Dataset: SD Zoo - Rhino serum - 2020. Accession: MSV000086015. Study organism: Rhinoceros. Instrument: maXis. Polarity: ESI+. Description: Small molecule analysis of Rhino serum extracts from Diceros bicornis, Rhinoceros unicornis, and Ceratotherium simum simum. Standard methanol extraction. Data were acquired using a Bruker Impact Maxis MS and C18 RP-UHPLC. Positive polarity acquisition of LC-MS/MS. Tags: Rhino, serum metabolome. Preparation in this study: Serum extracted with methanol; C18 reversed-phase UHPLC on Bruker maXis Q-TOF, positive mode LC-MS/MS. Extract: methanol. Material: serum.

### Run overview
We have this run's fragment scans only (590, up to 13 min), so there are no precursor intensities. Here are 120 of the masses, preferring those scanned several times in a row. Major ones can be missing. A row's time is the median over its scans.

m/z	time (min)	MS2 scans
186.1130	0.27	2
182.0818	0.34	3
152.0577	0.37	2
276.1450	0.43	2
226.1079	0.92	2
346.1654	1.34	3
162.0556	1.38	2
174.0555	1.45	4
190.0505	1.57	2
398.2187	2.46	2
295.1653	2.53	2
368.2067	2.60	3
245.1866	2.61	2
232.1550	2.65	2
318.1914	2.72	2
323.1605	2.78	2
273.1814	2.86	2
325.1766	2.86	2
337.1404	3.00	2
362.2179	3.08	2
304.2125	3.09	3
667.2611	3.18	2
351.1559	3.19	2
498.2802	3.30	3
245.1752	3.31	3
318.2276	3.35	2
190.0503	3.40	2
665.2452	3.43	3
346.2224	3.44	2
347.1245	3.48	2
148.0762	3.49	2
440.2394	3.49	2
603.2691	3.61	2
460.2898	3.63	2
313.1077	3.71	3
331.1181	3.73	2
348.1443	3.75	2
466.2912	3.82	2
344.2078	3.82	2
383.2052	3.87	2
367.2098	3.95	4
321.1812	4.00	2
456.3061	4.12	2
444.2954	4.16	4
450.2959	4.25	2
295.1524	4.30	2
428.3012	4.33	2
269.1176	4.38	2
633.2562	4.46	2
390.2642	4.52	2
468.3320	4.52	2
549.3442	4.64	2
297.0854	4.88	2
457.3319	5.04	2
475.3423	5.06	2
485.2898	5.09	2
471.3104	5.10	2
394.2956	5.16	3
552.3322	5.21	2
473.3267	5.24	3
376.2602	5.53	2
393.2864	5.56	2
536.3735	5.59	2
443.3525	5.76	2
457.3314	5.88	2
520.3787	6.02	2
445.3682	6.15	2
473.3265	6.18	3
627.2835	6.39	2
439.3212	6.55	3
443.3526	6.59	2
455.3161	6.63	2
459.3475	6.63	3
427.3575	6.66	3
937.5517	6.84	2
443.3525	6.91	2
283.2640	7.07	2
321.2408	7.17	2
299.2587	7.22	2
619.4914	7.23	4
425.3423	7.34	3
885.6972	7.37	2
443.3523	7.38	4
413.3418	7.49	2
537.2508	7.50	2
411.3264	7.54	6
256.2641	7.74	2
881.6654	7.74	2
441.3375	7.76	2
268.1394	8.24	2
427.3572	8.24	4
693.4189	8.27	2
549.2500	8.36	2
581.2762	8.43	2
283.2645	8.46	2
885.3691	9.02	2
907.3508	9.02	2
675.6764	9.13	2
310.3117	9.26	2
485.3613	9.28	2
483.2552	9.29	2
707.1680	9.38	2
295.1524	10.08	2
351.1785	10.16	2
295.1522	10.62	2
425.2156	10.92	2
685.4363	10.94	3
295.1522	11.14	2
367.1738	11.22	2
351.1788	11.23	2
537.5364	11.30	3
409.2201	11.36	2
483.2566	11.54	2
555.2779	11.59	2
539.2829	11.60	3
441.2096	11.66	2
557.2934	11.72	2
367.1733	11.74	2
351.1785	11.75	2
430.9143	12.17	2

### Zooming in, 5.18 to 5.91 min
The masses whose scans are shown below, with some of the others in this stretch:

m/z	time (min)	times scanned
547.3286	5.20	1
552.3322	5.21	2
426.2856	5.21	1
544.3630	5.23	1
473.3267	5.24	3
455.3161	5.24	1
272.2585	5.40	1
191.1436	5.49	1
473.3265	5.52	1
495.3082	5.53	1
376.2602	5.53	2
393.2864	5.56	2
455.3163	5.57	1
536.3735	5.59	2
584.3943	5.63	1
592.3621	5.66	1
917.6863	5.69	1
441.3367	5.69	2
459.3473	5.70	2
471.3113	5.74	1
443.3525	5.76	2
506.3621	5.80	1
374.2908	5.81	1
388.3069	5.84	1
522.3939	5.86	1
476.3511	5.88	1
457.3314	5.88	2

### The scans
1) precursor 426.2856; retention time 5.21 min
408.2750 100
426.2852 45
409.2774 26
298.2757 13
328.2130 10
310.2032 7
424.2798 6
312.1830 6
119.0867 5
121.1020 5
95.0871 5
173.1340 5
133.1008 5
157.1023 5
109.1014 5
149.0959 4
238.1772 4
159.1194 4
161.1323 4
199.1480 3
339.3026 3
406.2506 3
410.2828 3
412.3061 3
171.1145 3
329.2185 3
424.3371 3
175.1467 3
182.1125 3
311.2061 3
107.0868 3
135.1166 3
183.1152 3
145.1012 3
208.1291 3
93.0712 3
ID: Ion C23H40NO6+, likely [M+H]+ of C23H39NO6; structure open. (p = 0.72).
Assigned peaks: 95.0871 = C7H11+ | 109.1014 = C8H13+ | 119.0867 = C9H11+ | 121.1020 = C9H13+ | 133.1008 = C10H13+ | 157.1023 = C12H13+ | 173.1340 = C13H17+ | 298.2757 = C18H36NO2+ | 310.2032 = C17H28NO4+ | 312.1830 = C16H26NO5+ | 328.2130 = C17H30NO5+ loss of C6H10O | 408.2750 = C23H38NO5+ loss of H2O | 426.2852 = precursor

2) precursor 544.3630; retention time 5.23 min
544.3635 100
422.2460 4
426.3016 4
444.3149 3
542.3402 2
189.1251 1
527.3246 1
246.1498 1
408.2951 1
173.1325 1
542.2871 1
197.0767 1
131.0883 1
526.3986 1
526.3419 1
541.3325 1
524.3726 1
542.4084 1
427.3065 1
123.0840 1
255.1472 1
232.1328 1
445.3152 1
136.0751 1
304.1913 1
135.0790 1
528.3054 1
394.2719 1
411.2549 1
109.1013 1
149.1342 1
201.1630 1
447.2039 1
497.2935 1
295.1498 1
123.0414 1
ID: By mass alone: 149.1342 C11H17+, 109.1013 C8H13+.

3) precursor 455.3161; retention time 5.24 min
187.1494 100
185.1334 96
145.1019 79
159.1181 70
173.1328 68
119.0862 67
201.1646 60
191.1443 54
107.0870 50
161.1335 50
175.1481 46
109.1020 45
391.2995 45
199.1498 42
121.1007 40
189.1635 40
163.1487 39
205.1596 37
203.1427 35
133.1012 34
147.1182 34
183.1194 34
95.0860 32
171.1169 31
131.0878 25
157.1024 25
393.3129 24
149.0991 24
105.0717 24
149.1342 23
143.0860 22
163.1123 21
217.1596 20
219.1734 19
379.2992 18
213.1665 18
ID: Ion formula C29H43O4+; adduct and structure open. (p = 0.99).
Assigned peaks: 95.0860 = C7H11+ | 107.0870 = C8H11+ | 109.1020 = C8H13+ | 119.0862 = C9H11+ | 121.1007 = C9H13+ | 133.1012 = C10H13+ | 143.0860 = C11H11+ | 145.1019 = C11H13+ | 147.1182 = C11H15+ | 149.1342 = C11H17+ | 157.1024 = C12H13+ | 159.1181 = C12H15+ | 161.1335 = C12H17+ | 163.1123 = C11H15O+ | 163.1487 = C12H19+ | 171.1169 = C13H15+ | 173.1328 = C13H17+ | 175.1481 = C13H19+ | 185.1334 = C14H17+ | 187.1494 = C14H19+ | 191.1443 = C13H19O+ | 199.1498 = C15H19+ | 201.1646 = C15H21+ | 205.1596 = C14H21O+ | 213.1665 = C16H21+ | 217.1596 = C15H21O+ | 379.2992 = C27H39O+ loss of C2H4O3 | 391.2995 = C28H39O+ loss of CH2O2 + H2O

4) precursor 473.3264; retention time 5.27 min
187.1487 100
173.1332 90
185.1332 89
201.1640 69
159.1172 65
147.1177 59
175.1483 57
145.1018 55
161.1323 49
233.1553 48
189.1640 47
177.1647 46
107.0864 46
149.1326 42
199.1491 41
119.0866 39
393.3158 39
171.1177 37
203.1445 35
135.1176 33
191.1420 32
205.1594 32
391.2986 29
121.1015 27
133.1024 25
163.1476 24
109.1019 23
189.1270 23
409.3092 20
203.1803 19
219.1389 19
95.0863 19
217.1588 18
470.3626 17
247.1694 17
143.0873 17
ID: Ion C29H45O5+, likely [M+H]+ of C29H44O5; structure open. (p = 0.84).
Assigned peaks: 95.0863 = C7H11+ | 107.0864 = C8H11+ | 109.1019 = C8H13+ | 119.0866 = C9H11+ | 121.1015 = C9H13+ | 133.1024 = C10H13+ | 135.1176 = C10H15+ | 143.0873 = C11H11+ | 145.1018 = C11H13+ | 147.1177 = C11H15+ | 149.1326 = C11H17+ | 159.1172 = C12H15+ | 161.1323 = C12H17+ | 171.1177 = C13H15+ | 173.1332 = C13H17+ | 175.1483 = C13H19+ | 177.1647 = C13H21+ | 185.1332 = C14H17+ | 187.1487 = C14H19+ | 189.1640 = C14H21+ | 199.1491 = C15H19+ | 201.1640 = C15H21+ | 203.1445 = C14H19O+ | 203.1803 = C15H23+ | 205.1594 = C14H21O+ | 217.1588 = C15H21O+ | 219.1389 = C14H19O2+ | 233.1553 = C15H21O2+ | 247.1694 = C16H23O2+ | 393.3158 = C28H41O+ loss of CH4O4

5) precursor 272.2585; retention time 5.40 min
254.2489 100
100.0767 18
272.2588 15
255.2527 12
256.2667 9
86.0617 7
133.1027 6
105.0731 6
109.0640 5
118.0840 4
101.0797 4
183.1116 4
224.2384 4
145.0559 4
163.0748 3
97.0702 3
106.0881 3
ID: Ion C16H34NO2+, likely [M+H]+ of C16H33NO2; structure open. (p = 0.79).
Assigned peaks: 86.0617 = C4H8NO+ | 100.0767 = C5H10NO+ | 133.1027 = C10H13+ | 254.2489 = C16H32NO+ loss of H2O | 272.2588 = precursor
Ranked candidates for C16H33NO2 [M+H]+: CCCCCCCCCCCCN1CCOC(O)C1 (in silico): 0.11 | something else: 0.89

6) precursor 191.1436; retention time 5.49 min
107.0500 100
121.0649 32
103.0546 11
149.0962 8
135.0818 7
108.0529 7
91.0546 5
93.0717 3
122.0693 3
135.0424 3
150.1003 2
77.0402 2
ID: Ion formula C13H19O+; adduct and structure open. (p = 1.00).
Assigned peaks: 91.0546 = C7H7+ | 103.0546 = C8H7+ loss of C5H12O | 107.0500 = C7H7O+ loss of C6H12 | 121.0649 = C8H9O+ loss of C5H10 | 135.0818 = C9H11O+ loss of C4H8 | 149.0962 = C10H13O+ loss of C3H6

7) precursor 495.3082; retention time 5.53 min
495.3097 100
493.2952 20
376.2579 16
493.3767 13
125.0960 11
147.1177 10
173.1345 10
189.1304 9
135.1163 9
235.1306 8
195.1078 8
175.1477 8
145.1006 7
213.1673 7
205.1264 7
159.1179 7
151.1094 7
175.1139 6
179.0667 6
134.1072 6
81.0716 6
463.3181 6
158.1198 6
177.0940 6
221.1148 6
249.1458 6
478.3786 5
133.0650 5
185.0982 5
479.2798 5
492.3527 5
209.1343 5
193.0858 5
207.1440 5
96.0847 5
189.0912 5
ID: Ion C29H44NaO5+, likely [M+Na]+ of C29H44O5; structure open. Another ion of the same compound would help confirm this. (p = 0.80).
Assigned peaks: 125.0960 = C8H13O+ | 133.0650 = C9H9O+ | 147.1177 = C11H15+ | 151.1094 = C8H16NaO+ | 159.1179 = C12H15+ | 173.1345 = C13H17+ | 175.1139 = C12H15O+ | 185.0982 = C13H13O+ | 189.0912 = C12H13O2+ | 209.1343 = C16H17+ | 221.1148 = C11H18NaO3+ | 235.1306 = C12H20NaO3+ | 249.1458 = C13H22NaO3+ | 479.2798 = C28H40NaO5+ loss of CH4 | 495.3097 = precursor

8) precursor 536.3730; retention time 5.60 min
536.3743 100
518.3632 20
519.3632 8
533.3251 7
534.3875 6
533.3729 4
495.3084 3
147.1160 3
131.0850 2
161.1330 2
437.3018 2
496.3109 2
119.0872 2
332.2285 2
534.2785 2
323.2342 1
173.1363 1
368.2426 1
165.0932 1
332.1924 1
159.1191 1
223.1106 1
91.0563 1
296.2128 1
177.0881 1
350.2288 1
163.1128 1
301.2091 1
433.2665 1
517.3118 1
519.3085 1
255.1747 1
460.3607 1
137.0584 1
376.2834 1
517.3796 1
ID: Losses from the precursor: H2O to 518.3632. By mass alone: 165.0932 C10H13O2+, 161.1330 C12H17+, 119.0872 C9H11+.

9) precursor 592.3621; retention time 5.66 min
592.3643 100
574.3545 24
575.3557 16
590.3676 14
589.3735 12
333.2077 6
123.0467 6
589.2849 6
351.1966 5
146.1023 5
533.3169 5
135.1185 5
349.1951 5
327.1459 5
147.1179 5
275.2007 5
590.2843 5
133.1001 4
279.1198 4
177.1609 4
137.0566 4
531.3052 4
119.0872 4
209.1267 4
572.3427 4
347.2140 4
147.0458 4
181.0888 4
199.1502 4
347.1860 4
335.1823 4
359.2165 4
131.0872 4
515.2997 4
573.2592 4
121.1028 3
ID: Losses from the precursor: H2O to 574.3545. By mass alone: 147.1179 C11H15+, 135.1185 C10H15+, 131.0872 C10H11+, 121.1028 C9H13+, 119.0872 C9H11+.

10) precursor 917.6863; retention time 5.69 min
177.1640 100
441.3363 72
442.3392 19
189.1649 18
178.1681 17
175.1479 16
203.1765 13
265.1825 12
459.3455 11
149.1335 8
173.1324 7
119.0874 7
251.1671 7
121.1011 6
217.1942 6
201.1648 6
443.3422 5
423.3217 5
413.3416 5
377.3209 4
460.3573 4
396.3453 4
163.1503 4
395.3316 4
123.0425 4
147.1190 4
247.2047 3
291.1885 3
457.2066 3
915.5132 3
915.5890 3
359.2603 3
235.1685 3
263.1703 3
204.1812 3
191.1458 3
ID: Ion formula C58H93O8+; adduct and structure open. This scan alone may not settle the call. (p = 0.91).
Assigned peaks: 121.1011 = C9H13+ | 149.1335 = C11H17+ | 163.1503 = C12H19+ | 173.1324 = C13H17+ | 175.1479 = C13H19+ | 177.1640 = C13H21+ | 189.1649 = C14H21+ | 201.1648 = C15H21+ | 251.1671 = C15H23O3+ | 265.1825 = C16H25O3+ | 377.3209 = C28H41+ | 413.3416 = C28H45O2+ | 441.3363 = C29H45O3+

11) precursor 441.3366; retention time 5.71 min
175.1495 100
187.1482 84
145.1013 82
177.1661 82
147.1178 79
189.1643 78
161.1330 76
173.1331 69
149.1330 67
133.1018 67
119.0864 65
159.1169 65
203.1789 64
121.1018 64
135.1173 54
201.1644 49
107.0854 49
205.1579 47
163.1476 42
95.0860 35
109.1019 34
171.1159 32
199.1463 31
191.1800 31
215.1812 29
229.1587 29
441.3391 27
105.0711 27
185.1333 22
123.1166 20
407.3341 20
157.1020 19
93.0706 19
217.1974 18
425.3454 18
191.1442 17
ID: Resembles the [M+H-H2O]+ spectrum of arjunic acid (CC1(C)CCC2(C(=O)O)CCC3(C)C(=CCC4C5(C)CC(O)C(O)C(C)(C)C5CCC43C)C2C1O, m/z 471.3469); the precursor differs by -CH2O. (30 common, 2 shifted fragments) Ion formula C29H45O3+. The formula is firmer than the structure.
Assigned peaks: 93.0706 = C7H9+ | 95.0860 = C7H11+ | 105.0711 = C8H9+ | 107.0854 = C8H11+ | 109.1019 = C8H13+ | 119.0864 = C9H11+ | 121.1018 = C9H13+ | 123.1166 = C9H15+ | 133.1018 = C10H13+ | 135.1173 = C10H15+ | 145.1013 = C11H13+ | 147.1178 = C11H15+ | 149.1330 = C11H17+ | 157.1020 = C12H13+ | 159.1169 = C12H15+ | 161.1330 = C12H17+ | 173.1331 = C13H17+ | 175.1495 = C13H19+ | 185.1333 = C14H17+ | 187.1482 = C14H19+ | 189.1643 = C14H21+ | 191.1800 = C14H23+ | 201.1644 = C15H21+ | 441.3391 = precursor

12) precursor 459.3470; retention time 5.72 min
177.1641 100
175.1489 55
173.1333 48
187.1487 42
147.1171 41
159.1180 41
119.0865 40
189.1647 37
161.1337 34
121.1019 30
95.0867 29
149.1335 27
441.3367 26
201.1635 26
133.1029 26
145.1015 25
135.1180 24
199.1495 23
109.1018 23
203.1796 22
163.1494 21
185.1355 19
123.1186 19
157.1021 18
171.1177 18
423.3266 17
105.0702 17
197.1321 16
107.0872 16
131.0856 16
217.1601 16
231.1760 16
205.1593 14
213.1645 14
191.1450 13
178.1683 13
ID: Ion formula C29H47O4+; adduct and structure open. (p = 1.00). Likely class: Prenol lipids.
Assigned peaks: 95.0867 = C7H11+ | 105.0702 = C8H9+ | 107.0872 = C8H11+ | 109.1018 = C8H13+ | 119.0865 = C9H11+ | 121.1019 = C9H13+ | 123.1186 = C9H15+ | 131.0856 = C10H11+ | 133.1029 = C10H13+ | 135.1180 = C10H15+ | 145.1015 = C11H13+ | 147.1171 = C11H15+ | 149.1335 = C11H17+ | 157.1021 = C12H13+ | 159.1180 = C12H15+ | 161.1337 = C12H17+ | 163.1494 = C12H19+ | 171.1177 = C13H15+ | 173.1333 = C13H17+ | 175.1489 = C13H19+ | 177.1641 = C13H21+ | 187.1487 = C14H19+ | 189.1647 = C14H21+ | 191.1450 = C13H19O+ | 199.1495 = C15H19+ | 201.1635 = C15H21+ | 203.1796 = C15H23+ | 205.1593 = C14H21O+ | 213.1645 = C16H21+ | 217.1601 = C15H21O+ | 231.1760 = C16H23O+ | 423.3266 = C29H43O2+ loss of 2 H2O | 441.3367 = C29H45O3+ loss of H2O

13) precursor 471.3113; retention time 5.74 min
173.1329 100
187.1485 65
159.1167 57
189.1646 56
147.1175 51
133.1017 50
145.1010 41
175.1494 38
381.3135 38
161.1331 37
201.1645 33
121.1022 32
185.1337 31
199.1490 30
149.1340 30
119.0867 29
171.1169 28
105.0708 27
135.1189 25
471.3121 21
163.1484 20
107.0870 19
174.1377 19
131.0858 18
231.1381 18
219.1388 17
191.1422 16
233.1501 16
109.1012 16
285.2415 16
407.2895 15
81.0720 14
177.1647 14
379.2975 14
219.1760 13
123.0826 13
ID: Ion formula C29H43O5+; adduct and structure open. (p = 1.00).
Assigned peaks: 105.0708 = C8H9+ | 107.0870 = C8H11+ | 109.1012 = C8H13+ | 119.0867 = C9H11+ | 121.1022 = C9H13+ | 131.0858 = C10H11+ | 133.1017 = C10H13+ | 145.1010 = C11H13+ | 147.1175 = C11H15+ | 149.1340 = C11H17+ | 159.1167 = C12H15+ | 161.1331 = C12H17+ | 163.1484 = C12H19+ | 171.1169 = C13H15+ | 173.1329 = C13H17+ | 175.1494 = C13H19+ | 177.1647 = C13H21+ | 185.1337 = C14H17+ | 187.1485 = C14H19+ | 189.1646 = C14H21+ | 199.1490 = C15H19+ | 201.1645 = C15H21+ | 219.1388 = C14H19O2+ | 219.1760 = C15H23O+ | 231.1381 = C15H19O2+ | 471.3121 = precursor

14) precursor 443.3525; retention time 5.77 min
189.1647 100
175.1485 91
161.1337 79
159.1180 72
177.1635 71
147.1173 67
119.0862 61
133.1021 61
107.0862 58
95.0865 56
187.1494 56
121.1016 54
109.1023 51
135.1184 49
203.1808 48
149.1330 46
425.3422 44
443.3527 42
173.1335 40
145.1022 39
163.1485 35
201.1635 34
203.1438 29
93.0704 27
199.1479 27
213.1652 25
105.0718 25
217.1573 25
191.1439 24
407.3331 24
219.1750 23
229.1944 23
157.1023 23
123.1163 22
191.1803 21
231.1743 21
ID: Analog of Soyaspongenol C (CC1(C)C=CC2(C)CCC3(C)C(=CCC4C5(C)CCC(O)C(C)(CO)C5CCC43C)C2C1); mass difference +1.9793, +O -CH2. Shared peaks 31, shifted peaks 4. So [M+H]+ of C29H46O3. The link is tentative.
Assigned peaks: 93.0704 = C7H9+ | 95.0865 = C7H11+ | 107.0862 = C8H11+ | 109.1023 = C8H13+ | 119.0862 = C9H11+ | 121.1016 = C9H13+ | 123.1163 = C9H15+ | 133.1021 = C10H13+ | 135.1184 = C10H15+ | 145.1022 = C11H13+ | 147.1173 = C11H15+ | 149.1330 = C11H17+ | 159.1180 = C12H15+ | 161.1337 = C12H17+ | 163.1485 = C12H19+ | 173.1335 = C13H17+ | 175.1485 = C13H19+ | 177.1635 = C13H21+ | 187.1494 = C14H19+ | 189.1647 = C14H21+ | 191.1439 = C13H19O+ | 191.1803 = C14H23+ | 199.1479 = C15H19+ | 201.1635 = C15H21+ | 203.1438 = C14H19O+ | 203.1808 = C15H23+ | 213.1652 = C16H21+ | 219.1750 = C15H23O+ | 231.1743 = C16H23O+ | 425.3422 = C29H45O2+ loss of H2O | 443.3527 = precursor

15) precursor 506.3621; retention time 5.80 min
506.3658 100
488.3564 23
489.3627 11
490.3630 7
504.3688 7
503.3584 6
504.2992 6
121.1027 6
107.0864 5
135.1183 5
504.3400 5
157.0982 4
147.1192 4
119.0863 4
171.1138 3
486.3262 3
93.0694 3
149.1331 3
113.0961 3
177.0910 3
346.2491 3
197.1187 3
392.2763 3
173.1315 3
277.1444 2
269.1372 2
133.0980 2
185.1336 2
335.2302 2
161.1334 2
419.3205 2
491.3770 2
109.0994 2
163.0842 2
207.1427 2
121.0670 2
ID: Best ion formula, uncertain: C26H53NO6P+. (p = 0.80).
Assigned peaks: 93.0694 = C7H9+ | 107.0864 = C8H11+ | 113.0961 = C7H13O+ | 119.0863 = C9H11+ | 121.1027 = C9H13+ | 135.1183 = C10H15+ | 149.1331 = C11H17+ | 161.1334 = C12H17+ | 177.0910 = C11H13O2+ | 185.1336 = C14H17+ | 197.1187 = C11H17O3+ | 488.3564 = C26H51NO5P+ loss of H2O | 506.3658 = precursor

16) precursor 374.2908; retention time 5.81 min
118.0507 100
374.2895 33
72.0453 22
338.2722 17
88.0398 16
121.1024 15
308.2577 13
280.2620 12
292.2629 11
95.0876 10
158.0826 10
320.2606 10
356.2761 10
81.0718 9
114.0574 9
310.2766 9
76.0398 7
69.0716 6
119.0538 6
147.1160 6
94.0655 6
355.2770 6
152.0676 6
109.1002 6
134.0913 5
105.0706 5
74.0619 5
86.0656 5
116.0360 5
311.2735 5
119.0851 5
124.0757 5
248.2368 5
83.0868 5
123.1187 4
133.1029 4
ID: Ion C20H40NO5+, likely [M+H]+ of C20H39NO5; structure open. (p = 0.84).
Assigned peaks: 72.0453 = C3H6NO+ | 76.0398 = C2H6NO2+ | 83.0868 = C6H11+ | 88.0398 = C3H6NO2+ | 94.0655 = C6H8N+ | 105.0706 = C8H9+ | 116.0360 = C4H6NO3+ | 118.0507 = C4H8NO3+ | 119.0851 = C9H11+ | 121.1024 = C9H13+ | 123.1187 = C9H15+ | 124.0757 = C7H10NO+ | 133.1029 = C10H13+ | 158.0826 = C7H12NO3+ | 310.2766 = C19H36NO2+ loss of CH2O2 + H2O | 320.2606 = C20H34NO2+ loss of 3 H2O | 338.2722 = C20H36NO3+ loss of 2 H2O | 374.2895 = precursor

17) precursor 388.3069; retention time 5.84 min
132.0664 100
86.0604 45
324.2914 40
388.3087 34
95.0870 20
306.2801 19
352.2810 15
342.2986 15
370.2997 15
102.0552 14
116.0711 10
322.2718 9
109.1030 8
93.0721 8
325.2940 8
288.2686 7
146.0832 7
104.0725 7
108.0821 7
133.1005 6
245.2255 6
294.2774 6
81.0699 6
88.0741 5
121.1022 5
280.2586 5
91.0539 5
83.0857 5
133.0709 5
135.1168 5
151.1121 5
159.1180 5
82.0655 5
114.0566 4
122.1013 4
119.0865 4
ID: Ion C21H42NO5+, likely [M+H]+ of C21H41NO5; structure open. (p = 0.80).
Assigned peaks: 81.0699 = C6H9+ | 82.0655 = C5H8N+ | 83.0857 = C6H11+ | 86.0604 = C4H8NO+ | 91.0539 = C7H7+ | 95.0870 = C7H11+ | 102.0552 = C4H8NO2+ | 108.0821 = C7H10N+ | 109.1030 = C8H13+ | 114.0566 = C5H8NO2+ | 116.0711 = C5H10NO2+ | 119.0865 = C9H11+ | 121.1022 = C9H13+ | 132.0664 = C5H10NO3+ | 135.1168 = C10H15+ | 146.0832 = C6H12NO3+ | 151.1121 = C10H15O+ | 159.1180 = C12H15+ | 288.2686 = C20H34N+ | 306.2801 = C20H36NO+ | 324.2914 = C20H38NO2+ loss of CH2O2 + H2O | 370.2997 = C21H40NO4+ loss of H2O | 388.3087 = precursor

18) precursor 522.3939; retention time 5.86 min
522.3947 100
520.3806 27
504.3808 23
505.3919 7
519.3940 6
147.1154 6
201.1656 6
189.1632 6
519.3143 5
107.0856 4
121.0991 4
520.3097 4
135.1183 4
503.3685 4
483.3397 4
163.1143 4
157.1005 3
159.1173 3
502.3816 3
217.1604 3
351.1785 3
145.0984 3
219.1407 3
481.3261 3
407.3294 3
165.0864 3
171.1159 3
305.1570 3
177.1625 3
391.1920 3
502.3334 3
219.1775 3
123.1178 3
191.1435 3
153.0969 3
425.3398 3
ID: By mass alone: 159.1173 C12H15+, 135.1183 C10H15+, 123.1178 C9H15+, 107.0856 C8H11+.

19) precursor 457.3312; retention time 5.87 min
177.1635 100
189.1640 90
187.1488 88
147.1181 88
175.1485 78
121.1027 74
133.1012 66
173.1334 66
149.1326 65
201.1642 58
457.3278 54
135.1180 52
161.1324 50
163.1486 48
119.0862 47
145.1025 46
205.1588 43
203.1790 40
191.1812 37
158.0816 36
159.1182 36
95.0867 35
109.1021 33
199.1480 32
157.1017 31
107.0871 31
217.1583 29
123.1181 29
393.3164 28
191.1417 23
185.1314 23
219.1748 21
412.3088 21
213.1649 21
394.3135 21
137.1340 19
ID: Losses from the precursor: CH3NO to 412.3088, CH2O2 + H2O to 393.3164. By mass alone: 173.1334 C13H17+, 163.1486 C12H19+, 159.1182 C12H15+, 157.1017 C12H13+, 147.1181 C11H15+, 145.1025 C11H13+, 137.1340 C10H17+, 135.1180 C10H15+, 123.1181 C9H15+, 121.1027 C9H13+, 119.0862 C9H11+, 109.1021 C8H13+, 107.0871 C8H11+, 95.0867 C7H11+.

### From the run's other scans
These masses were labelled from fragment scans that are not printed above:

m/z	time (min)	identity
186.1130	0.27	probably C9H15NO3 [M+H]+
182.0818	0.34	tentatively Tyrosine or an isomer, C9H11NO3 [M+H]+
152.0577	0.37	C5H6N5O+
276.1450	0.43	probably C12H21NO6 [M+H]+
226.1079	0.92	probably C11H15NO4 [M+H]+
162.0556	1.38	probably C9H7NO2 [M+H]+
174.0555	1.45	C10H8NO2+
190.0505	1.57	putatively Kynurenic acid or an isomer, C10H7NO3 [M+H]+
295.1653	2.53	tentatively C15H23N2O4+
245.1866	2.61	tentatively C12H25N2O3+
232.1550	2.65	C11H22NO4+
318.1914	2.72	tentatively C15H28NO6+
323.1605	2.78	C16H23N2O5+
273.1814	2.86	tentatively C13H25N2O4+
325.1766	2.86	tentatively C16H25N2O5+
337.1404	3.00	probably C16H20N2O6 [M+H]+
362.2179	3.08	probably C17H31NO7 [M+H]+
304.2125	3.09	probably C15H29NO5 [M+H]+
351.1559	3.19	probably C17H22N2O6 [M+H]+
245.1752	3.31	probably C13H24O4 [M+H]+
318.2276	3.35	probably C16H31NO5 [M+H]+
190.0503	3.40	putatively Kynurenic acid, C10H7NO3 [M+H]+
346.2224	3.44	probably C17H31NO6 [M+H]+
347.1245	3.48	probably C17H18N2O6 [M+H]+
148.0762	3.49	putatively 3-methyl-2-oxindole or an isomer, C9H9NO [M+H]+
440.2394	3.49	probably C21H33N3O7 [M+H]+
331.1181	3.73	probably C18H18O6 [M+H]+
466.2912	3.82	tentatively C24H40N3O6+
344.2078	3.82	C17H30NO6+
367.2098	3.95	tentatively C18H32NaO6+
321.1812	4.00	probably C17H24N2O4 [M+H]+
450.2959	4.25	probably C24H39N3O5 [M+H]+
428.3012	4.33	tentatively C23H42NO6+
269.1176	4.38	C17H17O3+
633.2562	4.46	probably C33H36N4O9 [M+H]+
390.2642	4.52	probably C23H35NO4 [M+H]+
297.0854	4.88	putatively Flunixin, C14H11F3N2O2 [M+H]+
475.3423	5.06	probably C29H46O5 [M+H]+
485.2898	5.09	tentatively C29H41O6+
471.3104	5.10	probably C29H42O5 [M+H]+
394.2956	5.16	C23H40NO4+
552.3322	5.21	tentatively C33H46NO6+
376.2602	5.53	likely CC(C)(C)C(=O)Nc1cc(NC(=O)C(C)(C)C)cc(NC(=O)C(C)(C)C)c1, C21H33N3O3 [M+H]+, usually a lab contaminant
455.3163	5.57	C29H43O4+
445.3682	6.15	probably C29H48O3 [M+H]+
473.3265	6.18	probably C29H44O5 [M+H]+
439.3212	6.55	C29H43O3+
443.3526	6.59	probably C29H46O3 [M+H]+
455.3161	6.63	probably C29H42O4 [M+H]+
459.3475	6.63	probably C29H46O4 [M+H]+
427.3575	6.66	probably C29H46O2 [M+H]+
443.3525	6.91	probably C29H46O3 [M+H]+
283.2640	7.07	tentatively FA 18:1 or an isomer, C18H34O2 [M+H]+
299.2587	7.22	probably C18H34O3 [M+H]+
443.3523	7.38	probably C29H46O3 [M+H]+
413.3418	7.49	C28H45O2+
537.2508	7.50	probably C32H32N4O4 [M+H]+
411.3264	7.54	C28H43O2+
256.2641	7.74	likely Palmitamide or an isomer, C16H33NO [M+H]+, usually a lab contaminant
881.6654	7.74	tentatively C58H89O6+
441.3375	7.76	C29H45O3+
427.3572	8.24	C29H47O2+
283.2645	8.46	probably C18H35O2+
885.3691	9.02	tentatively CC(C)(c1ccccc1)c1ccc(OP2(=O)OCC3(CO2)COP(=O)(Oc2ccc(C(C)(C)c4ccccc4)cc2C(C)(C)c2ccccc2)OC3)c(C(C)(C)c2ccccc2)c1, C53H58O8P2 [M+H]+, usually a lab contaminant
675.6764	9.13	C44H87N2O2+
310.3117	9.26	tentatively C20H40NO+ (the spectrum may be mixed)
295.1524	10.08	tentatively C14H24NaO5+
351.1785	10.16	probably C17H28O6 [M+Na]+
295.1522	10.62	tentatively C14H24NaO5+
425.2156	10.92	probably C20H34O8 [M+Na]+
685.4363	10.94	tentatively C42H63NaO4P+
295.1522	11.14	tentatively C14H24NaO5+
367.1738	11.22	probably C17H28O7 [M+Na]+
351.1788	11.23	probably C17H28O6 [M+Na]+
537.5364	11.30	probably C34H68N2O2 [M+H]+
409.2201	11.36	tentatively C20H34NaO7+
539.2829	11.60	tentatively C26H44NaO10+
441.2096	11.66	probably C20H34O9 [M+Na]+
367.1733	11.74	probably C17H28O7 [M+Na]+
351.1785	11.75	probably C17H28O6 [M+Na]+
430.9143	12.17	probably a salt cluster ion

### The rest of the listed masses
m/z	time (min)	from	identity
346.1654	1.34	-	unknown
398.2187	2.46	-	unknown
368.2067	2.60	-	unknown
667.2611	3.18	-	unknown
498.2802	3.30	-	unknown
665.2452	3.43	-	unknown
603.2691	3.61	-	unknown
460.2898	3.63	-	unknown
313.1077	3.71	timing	probably [M+H-H2O]+ of the molecule that gives 331.1181 (C18H18O6)
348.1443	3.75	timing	probably [M+NH4]+ of the molecule that gives 331.1181 (C18H18O6)
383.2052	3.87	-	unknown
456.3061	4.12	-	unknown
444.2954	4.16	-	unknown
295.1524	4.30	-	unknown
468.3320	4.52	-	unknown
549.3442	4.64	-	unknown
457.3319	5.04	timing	probably [M+H-H2O]+ of the molecule that gives 475.3423 (C29H46O5)
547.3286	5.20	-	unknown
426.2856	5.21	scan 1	probably C23H39NO6 [M+H]+
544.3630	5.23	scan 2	unknown
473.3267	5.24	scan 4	probably C29H44O5 [M+H]+
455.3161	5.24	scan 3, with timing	probably [M+H-H2O]+ of the molecule that gives 473.3267 (C29H44O5)
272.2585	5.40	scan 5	probably C16H33NO2 [M+H]+
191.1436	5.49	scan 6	C13H19O+
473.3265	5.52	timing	probably [M+H]+ of the molecule that gives 495.3082 (C29H44O5)
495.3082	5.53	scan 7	probably C29H44O5 [M+Na]+
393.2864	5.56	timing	probably [M+NH4]+ of the molecule that gives 376.2602 (C21H33N3O3), usually a lab contaminant
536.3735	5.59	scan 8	unknown
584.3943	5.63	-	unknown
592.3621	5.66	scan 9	unknown
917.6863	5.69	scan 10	probably C58H93O8+
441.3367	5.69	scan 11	C29H45O3+
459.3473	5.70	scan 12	C29H47O4+
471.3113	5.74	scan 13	C29H43O5+
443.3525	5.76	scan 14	probably C29H46O3 [M+H]+
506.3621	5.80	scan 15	tentatively C26H53NO6P+
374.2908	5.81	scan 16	probably C20H39NO5 [M+H]+
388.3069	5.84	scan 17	probably C21H41NO5 [M+H]+
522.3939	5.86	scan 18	unknown
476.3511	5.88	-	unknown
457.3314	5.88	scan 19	unknown
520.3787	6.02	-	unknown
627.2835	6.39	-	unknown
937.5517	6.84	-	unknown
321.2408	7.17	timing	probably [M+Na]+ of the molecule that gives 299.2587 (C18H34O3)
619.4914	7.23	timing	probably [2M+Na]+ of the molecule that gives 299.2587 (C18H34O3)
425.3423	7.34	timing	probably [M+H-H2O]+ of the molecule that gives 443.3523 (C29H46O3)
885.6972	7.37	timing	probably [2M+H]+ of the molecule that gives 443.3523 (C29H46O3)
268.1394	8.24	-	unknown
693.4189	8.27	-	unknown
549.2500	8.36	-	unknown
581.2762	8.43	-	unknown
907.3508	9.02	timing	probably [M+Na]+ of the molecule that gives 885.3691 (C53H58O8P2), usually a lab contaminant
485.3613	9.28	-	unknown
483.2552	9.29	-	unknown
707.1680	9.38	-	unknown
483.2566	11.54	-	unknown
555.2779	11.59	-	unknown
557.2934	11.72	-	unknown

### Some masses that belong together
- At 3.73 min, 3 masses probably come from one molecule, C18H18O6: 331.1181 [M+H]+, 348.1443 [M+NH4]+ and 313.1077 [M+H-H2O]+.
- At 5.06 min, 2 masses probably come from one molecule, C29H46O5: 475.3423 [M+H]+ and 457.3319 [M+H-H2O]+.
- At 5.24 min, 2 masses probably come from one molecule, C29H44O5: 473.3267 [M+H]+ and 455.3161 [M+H-H2O]+.
- At 5.53 min, 2 masses probably come from one molecule, C29H44O5: 495.3082 [M+Na]+ and 473.3265 [M+H]+.
- At 5.53 min, 2 masses probably come from one molecule, likely CC(C)(C)C(=O)Nc1cc(NC(=O)C(C)(C)C)cc(NC(=O)C(C)(C)C)c1 (C21H33N3O3), usually a lab contaminant: 376.2602 [M+H]+ and 393.2864 [M+NH4]+.
- At 7.22 min, 3 masses probably come from one molecule, C18H34O3: 299.2587 [M+H]+, 321.2408 [M+Na]+ and 619.4914 [2M+Na]+.
- At 7.38 min, 3 masses probably come from one molecule, C29H46O3: 443.3523 [M+H]+, 425.3423 [M+H-H2O]+ and 885.6972 [2M+H]+.
- At 9.02 min, 2 masses probably come from one molecule, tentatively CC(C)(c1ccccc1)c1ccc(OP2(=O)OCC3(CO2)COP(=O)(Oc2ccc(C(C)(C)c4ccccc4)cc2C(C)(C)c2ccccc2)OC3)c(C(C)(C)c2ccccc2)c1 (C53H58O8P2), usually a lab contaminant: 885.3691 [M+H]+ and 907.3508 [M+Na]+.